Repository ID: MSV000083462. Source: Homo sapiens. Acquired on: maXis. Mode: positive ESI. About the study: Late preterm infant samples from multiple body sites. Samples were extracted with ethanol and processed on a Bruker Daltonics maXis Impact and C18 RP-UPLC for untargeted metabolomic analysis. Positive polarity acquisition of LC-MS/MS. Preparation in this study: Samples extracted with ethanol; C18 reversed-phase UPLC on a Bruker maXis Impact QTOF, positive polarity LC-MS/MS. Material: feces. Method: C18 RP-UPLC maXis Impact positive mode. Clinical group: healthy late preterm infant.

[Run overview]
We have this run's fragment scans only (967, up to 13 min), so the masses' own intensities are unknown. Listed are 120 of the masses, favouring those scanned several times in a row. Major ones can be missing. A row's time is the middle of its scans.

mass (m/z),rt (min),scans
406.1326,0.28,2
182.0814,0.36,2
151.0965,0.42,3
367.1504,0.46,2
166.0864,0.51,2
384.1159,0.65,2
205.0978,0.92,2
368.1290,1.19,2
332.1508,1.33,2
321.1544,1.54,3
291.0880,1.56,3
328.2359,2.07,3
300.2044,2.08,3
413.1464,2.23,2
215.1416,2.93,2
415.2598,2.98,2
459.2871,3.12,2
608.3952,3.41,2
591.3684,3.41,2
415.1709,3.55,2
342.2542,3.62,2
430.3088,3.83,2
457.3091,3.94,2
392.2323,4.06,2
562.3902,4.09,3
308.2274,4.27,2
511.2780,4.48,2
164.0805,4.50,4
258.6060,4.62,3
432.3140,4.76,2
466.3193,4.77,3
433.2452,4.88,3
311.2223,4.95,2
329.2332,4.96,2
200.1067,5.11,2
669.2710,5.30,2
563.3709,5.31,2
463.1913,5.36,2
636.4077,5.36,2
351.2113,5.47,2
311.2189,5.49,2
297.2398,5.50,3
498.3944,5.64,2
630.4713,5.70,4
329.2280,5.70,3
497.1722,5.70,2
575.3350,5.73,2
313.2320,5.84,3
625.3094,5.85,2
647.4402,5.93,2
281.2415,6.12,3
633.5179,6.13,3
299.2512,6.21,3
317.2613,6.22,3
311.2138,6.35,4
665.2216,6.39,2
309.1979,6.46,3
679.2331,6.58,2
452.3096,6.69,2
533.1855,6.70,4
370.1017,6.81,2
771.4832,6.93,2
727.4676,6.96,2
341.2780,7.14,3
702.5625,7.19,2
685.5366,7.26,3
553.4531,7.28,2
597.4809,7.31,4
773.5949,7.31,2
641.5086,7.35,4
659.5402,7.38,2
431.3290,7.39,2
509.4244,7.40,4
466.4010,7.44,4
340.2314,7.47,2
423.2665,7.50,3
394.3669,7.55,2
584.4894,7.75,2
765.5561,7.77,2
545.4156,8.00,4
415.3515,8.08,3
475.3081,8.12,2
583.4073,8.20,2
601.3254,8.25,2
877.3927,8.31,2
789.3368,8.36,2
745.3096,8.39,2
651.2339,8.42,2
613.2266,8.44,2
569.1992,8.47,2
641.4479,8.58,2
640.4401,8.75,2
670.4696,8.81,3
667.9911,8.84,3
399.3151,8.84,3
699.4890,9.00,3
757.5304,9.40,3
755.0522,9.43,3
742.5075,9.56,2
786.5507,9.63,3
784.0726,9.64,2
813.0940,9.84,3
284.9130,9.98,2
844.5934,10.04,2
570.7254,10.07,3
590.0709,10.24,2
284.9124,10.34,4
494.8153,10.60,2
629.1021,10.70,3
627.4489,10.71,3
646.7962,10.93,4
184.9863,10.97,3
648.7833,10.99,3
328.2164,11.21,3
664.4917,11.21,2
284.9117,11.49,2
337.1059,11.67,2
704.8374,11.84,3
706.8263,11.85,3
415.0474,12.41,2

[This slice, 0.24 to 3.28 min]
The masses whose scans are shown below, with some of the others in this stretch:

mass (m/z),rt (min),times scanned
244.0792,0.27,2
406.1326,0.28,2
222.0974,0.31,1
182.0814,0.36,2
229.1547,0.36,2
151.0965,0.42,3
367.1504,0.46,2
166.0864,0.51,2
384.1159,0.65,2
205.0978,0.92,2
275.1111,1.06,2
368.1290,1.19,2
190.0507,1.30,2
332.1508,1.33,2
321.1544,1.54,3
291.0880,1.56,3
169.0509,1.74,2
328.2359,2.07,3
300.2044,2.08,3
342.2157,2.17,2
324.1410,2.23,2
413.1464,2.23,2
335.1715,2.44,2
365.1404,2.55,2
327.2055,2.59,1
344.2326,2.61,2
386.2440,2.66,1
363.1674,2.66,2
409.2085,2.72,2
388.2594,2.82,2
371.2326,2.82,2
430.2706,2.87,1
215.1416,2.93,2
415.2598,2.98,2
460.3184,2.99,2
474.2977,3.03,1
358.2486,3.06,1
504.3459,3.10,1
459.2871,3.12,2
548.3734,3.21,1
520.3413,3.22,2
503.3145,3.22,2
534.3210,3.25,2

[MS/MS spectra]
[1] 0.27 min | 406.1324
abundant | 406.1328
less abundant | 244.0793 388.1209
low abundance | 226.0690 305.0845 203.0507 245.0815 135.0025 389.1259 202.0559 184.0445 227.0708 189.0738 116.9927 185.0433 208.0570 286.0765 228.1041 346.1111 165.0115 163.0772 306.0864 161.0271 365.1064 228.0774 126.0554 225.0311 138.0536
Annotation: Tentative: Gal.beta.1-4GlcNAc (C14H25NO11, [M+Na]+), CC(=O)NC1C(O)OC(CO)C(OC2OC(CO)C(O)C(O)C2O)C1O, or a close isomer. The isomer Glycan Lacto-N-biose (CC(=O)NC1C(O)OC(CO)C(O)C1OC1OC(CO)C(O)C(O)C1O) fits about as well. Belongs to Organooxygen compounds.
Assigned peaks:
  208.0570 C8H11NNaO4+ loss of C6H14O7
  226.0690 C8H13NNaO5+ loss of C6H12O6
  244.0793 C8H15NNaO6+ loss of C6H10O5
  346.1111 C12H21NNaO9+ loss of C2H4O2
  388.1209 C14H23NNaO10+ loss of H2O
  406.1328 C14H25NNaO11+ precursor

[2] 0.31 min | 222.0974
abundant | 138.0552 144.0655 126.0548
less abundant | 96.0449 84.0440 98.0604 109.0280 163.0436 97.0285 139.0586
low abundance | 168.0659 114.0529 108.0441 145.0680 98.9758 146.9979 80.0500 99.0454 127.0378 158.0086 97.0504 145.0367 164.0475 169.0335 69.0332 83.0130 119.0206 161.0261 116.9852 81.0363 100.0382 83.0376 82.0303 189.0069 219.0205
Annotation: C8H16NO6+; most likely C8H15NO6 as [M+H]+. No structure assigned. (p = 0.97). Likely class: Organooxygen compounds.
Structure candidates for C8H15NO6 [M+H]+, most likely first:
  0.37 N-acetylglucosamine, CC(=O)NC1C(O)OC(CO)C(O)C1O
  0.11 N-Acetyl-D-Mannosamine, CC(=O)NC(C=O)C(O)C(O)C(O)CO
  0.04 CC(=O)NC(C(=O)C(O)CO)C(O)CO
  0.48 not listed
Assigned peaks:
  84.0440 C4H6NO+ loss of C4H10O5
  96.0449 C5H6NO+
  97.0285 C5H5O2+
  98.0604 C5H8NO+ loss of C3H8O5
  108.0441 C6H6NO+
  109.0280 C6H5O2+
  126.0548 C6H8NO2+
  138.0552 C7H8NO2+
  144.0655 C6H10NO3+ loss of C2H6O3
  168.0659 C8H10NO3+ loss of 3 H2O

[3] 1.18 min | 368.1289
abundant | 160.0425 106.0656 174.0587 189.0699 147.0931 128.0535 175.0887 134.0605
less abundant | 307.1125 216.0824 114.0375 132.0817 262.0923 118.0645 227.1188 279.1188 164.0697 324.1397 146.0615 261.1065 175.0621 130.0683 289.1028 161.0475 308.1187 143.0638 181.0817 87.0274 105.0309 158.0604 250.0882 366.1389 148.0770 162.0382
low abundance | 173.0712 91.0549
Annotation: C16H22N3O5S+; most likely C16H21N3O5S as [M+H]+. No structure assigned. (p = 0.95). Likely class: Carboxylic acids and derivatives.
Structure candidates for C16H21N3O5S [M+H]+, most likely first:
  0.48 CC1(C)SC(C(NC(=O)C(N)c2ccccc2)C(=O)O)NC1C(=O)O
  0.52 not listed
Assigned peaks:
  87.0274 C4H7S+
  91.0549 C7H7+
  105.0309 C2H5N2O3+
  106.0656 C7H8N+
  114.0375 C5H8NS+
  118.0645 C8H8N+
  128.0535 C6H10NS+
  130.0683 C6H12NS+
  132.0817 C9H10N+
  134.0605 C8H8NO+
  143.0638 C6H11N2S+
  146.0615 C9H8NO+
  147.0931 C9H11N2+
  148.0770 C9H10NO+
  158.0604 C10H8NO+
  160.0425 C6H10NO2S+
  162.0382 C9H8NS+
  164.0697 C9H10NO2+
  173.0712 C10H9N2O+ loss of C6H13NO4S
  174.0587 C7H12NO2S+ loss of C9H10N2O3
  227.1188 C14H15N2O+ loss of C2H7NO4S
  261.1065 C14H17N2OS+ loss of C2H5NO4
  262.0923 C14H16NO2S+ loss of C2H6N2O3
  279.1188 C14H19N2O2S+ loss of C2H3NO3
  289.1028 C15H17N2O2S+ loss of CH5NO3
  307.1125 C15H19N2O3S+ loss of CH3NO2
  324.1397 C15H22N3O3S+ loss of CO2

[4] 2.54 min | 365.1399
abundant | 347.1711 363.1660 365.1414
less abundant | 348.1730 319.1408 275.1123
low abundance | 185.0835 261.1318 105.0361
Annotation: The ion is C20H22NaO5+. This ion alone may not settle the call. Some main peaks are unassigned, so the spectrum may be mixed.

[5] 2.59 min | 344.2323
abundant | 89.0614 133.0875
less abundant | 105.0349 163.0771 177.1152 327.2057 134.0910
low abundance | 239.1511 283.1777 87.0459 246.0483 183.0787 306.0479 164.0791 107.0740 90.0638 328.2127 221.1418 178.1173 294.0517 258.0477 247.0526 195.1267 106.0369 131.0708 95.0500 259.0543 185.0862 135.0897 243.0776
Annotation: The ion is C14H34NO8+. (p = 0.93). Likely class: Organooxygen compounds. This scan alone may not settle the call.
Assigned peaks:
  87.0459 C4H7O2+
  89.0614 C4H9O2+
  105.0349 C7H5O+
  133.0875 C6H13O3+
  163.0771 C10H11O2+
  239.1511 C10H23O6+ loss of C4H11NO2
  283.1777 C12H27O7+ loss of C2H7NO
  327.2057 C14H31O8+ loss of NH3

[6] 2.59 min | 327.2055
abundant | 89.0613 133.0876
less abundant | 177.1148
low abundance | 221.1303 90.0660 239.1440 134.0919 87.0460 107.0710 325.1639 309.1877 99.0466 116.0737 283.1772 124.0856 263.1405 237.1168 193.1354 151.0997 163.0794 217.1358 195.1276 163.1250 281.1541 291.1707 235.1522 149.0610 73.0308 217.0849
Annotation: Likely heptaethylene glycol, OCCOCCOCCOCCOCCOCCOCCO (C14H30O8, [M+H]+). (p = 0.88). Likely class: Organooxygen compounds. This scan alone may not settle the call.
Structure candidates for C14H30O8 [M+H]+, most likely first:
  0.88 heptaethylene glycol, OCCOCCOCCOCCOCCOCCOCCO
  0.12 not listed
Assigned peaks:
  89.0613 C4H9O2+ (*CCOCCO)
  133.0876 C6H13O3+ (*CCOCCOCCO)
  177.1148 C8H17O4+ (*CCOCCOCCOCCO)

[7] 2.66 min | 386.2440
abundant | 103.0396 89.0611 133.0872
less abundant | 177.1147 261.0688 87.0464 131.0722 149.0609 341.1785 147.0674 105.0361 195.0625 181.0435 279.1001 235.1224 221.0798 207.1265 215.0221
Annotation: Best ion formula, uncertain: C16H36NO9+. This scan alone may not settle the call. (p = 0.84).
Assigned peaks:
  89.0611 C4H9O2+
  103.0396 C4H7O3+
  131.0722 C6H11O3+
  133.0872 C6H13O3+
  147.0674 C6H11O4+
  149.0609 C9H9O2+
  341.1785 C14H29O9+ loss of C2H7N

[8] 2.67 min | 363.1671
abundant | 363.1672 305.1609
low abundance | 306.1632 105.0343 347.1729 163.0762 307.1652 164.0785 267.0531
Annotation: Best ion formula, uncertain: C16H27O9+. Possibly formed in the source. (p = 0.54).
Assigned peaks:
  105.0343 C7H5O+
  305.1609 C14H25O7+ loss of C2H2O2
  363.1672 C16H27O9+ precursor

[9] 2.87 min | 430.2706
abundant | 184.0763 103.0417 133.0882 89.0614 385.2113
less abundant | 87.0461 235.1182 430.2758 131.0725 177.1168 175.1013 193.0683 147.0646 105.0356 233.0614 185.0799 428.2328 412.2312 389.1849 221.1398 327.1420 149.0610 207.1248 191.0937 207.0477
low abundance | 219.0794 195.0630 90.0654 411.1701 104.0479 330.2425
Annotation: Losses from the precursor: C2H7N to 385.2113. Low-mass fragments fit 89.0614 C4H9O2+, 87.0461 C4H7O2+. Commonly read as 89.0614 (polyethylene glycol unit), though other structures fit. No formula scored well. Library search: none.

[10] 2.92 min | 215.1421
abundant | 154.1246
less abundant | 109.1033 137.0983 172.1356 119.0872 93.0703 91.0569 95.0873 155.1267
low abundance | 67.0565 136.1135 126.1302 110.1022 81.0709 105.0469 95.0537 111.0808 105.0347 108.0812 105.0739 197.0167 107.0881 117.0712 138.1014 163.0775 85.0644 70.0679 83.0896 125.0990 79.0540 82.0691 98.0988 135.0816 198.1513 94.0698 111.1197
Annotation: C10H19N2O3+; most likely C10H18N2O3 as [M+H]+. No structure assigned. (p = 0.93).
Structure candidates for C10H18N2O3 [M+H]+, most likely first:
  0.38 Dethiobiotin, CC1NC(=O)NC1CCCCCC(=O)O
  0.04 2-[1-[(carbamoylamino)methyl]cyclohexyl]acetic acid, NC(=O)NCC1(CC(=O)O)CCCCC1
  0.58 not listed
Assigned peaks:
  81.0709 C6H9+ loss of C4H10N2O3
  93.0703 C7H9+ loss of C3H10N2O3
  95.0873 C7H11+ loss of C3H8N2O3
  109.1033 C8H13+ loss of C2H6N2O3
  119.0872 C9H11+
  136.1135 C9H14N+ loss of CH5NO3
  137.0983 C9H13O+ loss of CH6N2O2
  154.1246 C9H16NO+ loss of CH3NO2
  172.1356 C9H18NO2+ loss of HNCO

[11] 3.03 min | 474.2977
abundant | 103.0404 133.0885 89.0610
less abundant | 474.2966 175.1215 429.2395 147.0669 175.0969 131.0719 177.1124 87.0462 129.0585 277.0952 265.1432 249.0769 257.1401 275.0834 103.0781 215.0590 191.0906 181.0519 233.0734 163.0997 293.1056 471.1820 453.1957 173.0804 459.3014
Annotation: The ion is C20H44NO11+. This scan alone may not settle the call. (p = 0.95).
Assigned peaks:
  87.0462 C4H7O2+
  89.0610 C4H9O2+
  103.0404 C4H7O3+
  131.0719 C6H11O3+
  147.0669 C6H11O4+
  173.0804 C8H13O4+
  175.0969 C8H15O4+
  177.1124 C8H17O4+
  181.0519 C9H9O4+
  191.0906 C8H15O5+
  249.0769 C13H13O5+
  257.1401 C13H21O5+
  474.2966 C20H44NO11+ precursor

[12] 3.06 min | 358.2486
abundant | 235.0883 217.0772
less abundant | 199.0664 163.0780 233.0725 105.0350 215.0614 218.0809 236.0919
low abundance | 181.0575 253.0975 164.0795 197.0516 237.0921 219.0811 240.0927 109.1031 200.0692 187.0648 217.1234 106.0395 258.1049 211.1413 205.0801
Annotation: Best ion formula, uncertain: C15H36NO8+. This scan alone may not settle the call. Some main peaks are unassigned, so the spectrum may be mixed.

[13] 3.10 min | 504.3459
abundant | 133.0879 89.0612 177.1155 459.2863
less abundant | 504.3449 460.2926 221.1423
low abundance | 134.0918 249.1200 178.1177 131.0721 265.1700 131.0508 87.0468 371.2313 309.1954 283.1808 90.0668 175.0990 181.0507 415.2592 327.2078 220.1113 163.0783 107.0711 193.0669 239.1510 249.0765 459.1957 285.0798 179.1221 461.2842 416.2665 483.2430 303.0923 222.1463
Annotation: Losses from the precursor: C2H7N to 459.2863. Low-mass fragments fit 89.0612 C4H9O2+. Commonly read as 89.0612 (polyethylene glycol unit), though other structures fit. No formula scored well. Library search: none.

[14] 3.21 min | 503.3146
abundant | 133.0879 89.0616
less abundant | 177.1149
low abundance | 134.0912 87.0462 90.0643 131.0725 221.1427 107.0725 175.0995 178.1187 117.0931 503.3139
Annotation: Low-mass fragments fit 89.0616 C4H9O2+, 87.0462 C4H7O2+. Commonly read as 89.0616 (polyethylene glycol unit), though other structures fit. No formula scored well. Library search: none.

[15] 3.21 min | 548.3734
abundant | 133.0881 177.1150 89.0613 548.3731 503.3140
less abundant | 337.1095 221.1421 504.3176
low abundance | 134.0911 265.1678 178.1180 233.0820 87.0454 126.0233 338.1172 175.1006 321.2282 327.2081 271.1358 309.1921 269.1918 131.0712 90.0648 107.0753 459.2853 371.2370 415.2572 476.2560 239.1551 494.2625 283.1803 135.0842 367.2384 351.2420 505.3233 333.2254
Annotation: Losses from the precursor: C2H7N to 503.3140. Low-mass fragments fit 89.0613 C4H9O2+. Commonly read as 89.0613 (polyethylene glycol unit), though other structures fit. No formula scored well. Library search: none.

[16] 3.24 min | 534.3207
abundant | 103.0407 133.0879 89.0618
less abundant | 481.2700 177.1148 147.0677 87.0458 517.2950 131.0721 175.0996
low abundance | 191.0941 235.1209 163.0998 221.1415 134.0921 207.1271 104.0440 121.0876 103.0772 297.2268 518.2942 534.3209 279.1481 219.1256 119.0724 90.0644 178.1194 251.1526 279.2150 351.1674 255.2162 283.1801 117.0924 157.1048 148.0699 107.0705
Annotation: Losses from the precursor: NH3 to 517.2950. Low-mass fragments fit 89.0618 C4H9O2+, 87.0458 C4H7O2+. Commonly read as 89.0618 (polyethylene glycol unit), though other structures fit. Candidate ion formulas, none certain: C28H44N3O7+, score 0.15. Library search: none.

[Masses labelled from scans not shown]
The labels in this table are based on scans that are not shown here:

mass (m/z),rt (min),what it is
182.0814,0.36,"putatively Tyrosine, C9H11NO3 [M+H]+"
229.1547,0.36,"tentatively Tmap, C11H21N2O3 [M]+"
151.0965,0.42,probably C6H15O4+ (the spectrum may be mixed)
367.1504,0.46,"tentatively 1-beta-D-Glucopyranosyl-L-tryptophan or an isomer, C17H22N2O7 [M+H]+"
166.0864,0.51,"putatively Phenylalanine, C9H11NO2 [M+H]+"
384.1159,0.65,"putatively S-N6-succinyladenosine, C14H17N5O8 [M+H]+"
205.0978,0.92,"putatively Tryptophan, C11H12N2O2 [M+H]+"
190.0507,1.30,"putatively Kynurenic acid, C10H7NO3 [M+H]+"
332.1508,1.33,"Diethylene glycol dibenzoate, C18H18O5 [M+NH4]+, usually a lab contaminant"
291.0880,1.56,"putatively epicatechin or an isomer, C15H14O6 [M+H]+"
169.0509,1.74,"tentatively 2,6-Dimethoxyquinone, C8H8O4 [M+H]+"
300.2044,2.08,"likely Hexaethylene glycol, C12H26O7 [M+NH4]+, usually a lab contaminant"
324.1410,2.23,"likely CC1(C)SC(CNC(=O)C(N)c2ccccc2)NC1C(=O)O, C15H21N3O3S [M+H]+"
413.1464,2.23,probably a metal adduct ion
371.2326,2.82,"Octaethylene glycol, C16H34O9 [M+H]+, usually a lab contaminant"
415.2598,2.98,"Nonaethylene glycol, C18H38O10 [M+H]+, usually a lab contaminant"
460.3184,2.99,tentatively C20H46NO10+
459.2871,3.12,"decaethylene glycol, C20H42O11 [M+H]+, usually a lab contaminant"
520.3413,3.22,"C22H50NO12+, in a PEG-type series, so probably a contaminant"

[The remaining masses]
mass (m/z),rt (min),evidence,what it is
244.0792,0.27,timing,probably [M+Na]+ of the molecule that gives 222.0974 (C8H15NO6)
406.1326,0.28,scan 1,"tentatively Gal.beta.1-4GlcNAc or an isomer, C14H25NO11 [M+Na]+"
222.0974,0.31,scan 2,probably C8H15NO6 [M+H]+
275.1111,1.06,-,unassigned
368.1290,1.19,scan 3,probably C16H21N3O5S [M+H]+
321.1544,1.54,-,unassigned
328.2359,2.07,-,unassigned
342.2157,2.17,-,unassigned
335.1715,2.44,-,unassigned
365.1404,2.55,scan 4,probably C20H22NaO5+ (the spectrum may be mixed)
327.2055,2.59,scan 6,"likely heptaethylene glycol, C14H30O8 [M+H]+, usually a lab contaminant"
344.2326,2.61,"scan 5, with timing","probably [M+NH4]+ of the molecule that gives 327.2055 (likely heptaethylene glycol), usually a lab contaminant"
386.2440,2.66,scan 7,tentatively C16H36NO9+
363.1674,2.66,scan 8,tentatively C16H27O9+
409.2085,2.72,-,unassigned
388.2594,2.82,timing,"probably [M+NH4]+ of the molecule that gives 371.2326 (Octaethylene glycol), usually a lab contaminant"
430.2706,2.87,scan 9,unassigned
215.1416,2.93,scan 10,probably C10H18N2O3 [M+H]+
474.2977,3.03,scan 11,probably C20H44NO11+
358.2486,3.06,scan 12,tentatively C15H36NO8+ (the spectrum may be mixed)
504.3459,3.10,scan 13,unassigned
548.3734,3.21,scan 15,unassigned
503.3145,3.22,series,"probably a PEG-type polymer or detergent, in a series 44.026 Da apart in neutral mass"
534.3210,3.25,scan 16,unassigned

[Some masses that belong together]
- At 0.31 min, 2 masses probably come from one molecule, C8H15NO6: 222.0974 [M+H]+ and 244.0792 [M+Na]+.
- At 2.59 min, 2 masses probably come from one molecule, likely heptaethylene glycol (C14H30O8), usually a lab contaminant: 327.2055 [M+H]+ and 344.2326 [M+NH4]+.
- At 2.82 min, 2 masses probably come from one molecule, Octaethylene glycol (C16H34O9), usually a lab contaminant: 371.2326 [M+H]+ and 388.2594 [M+NH4]+.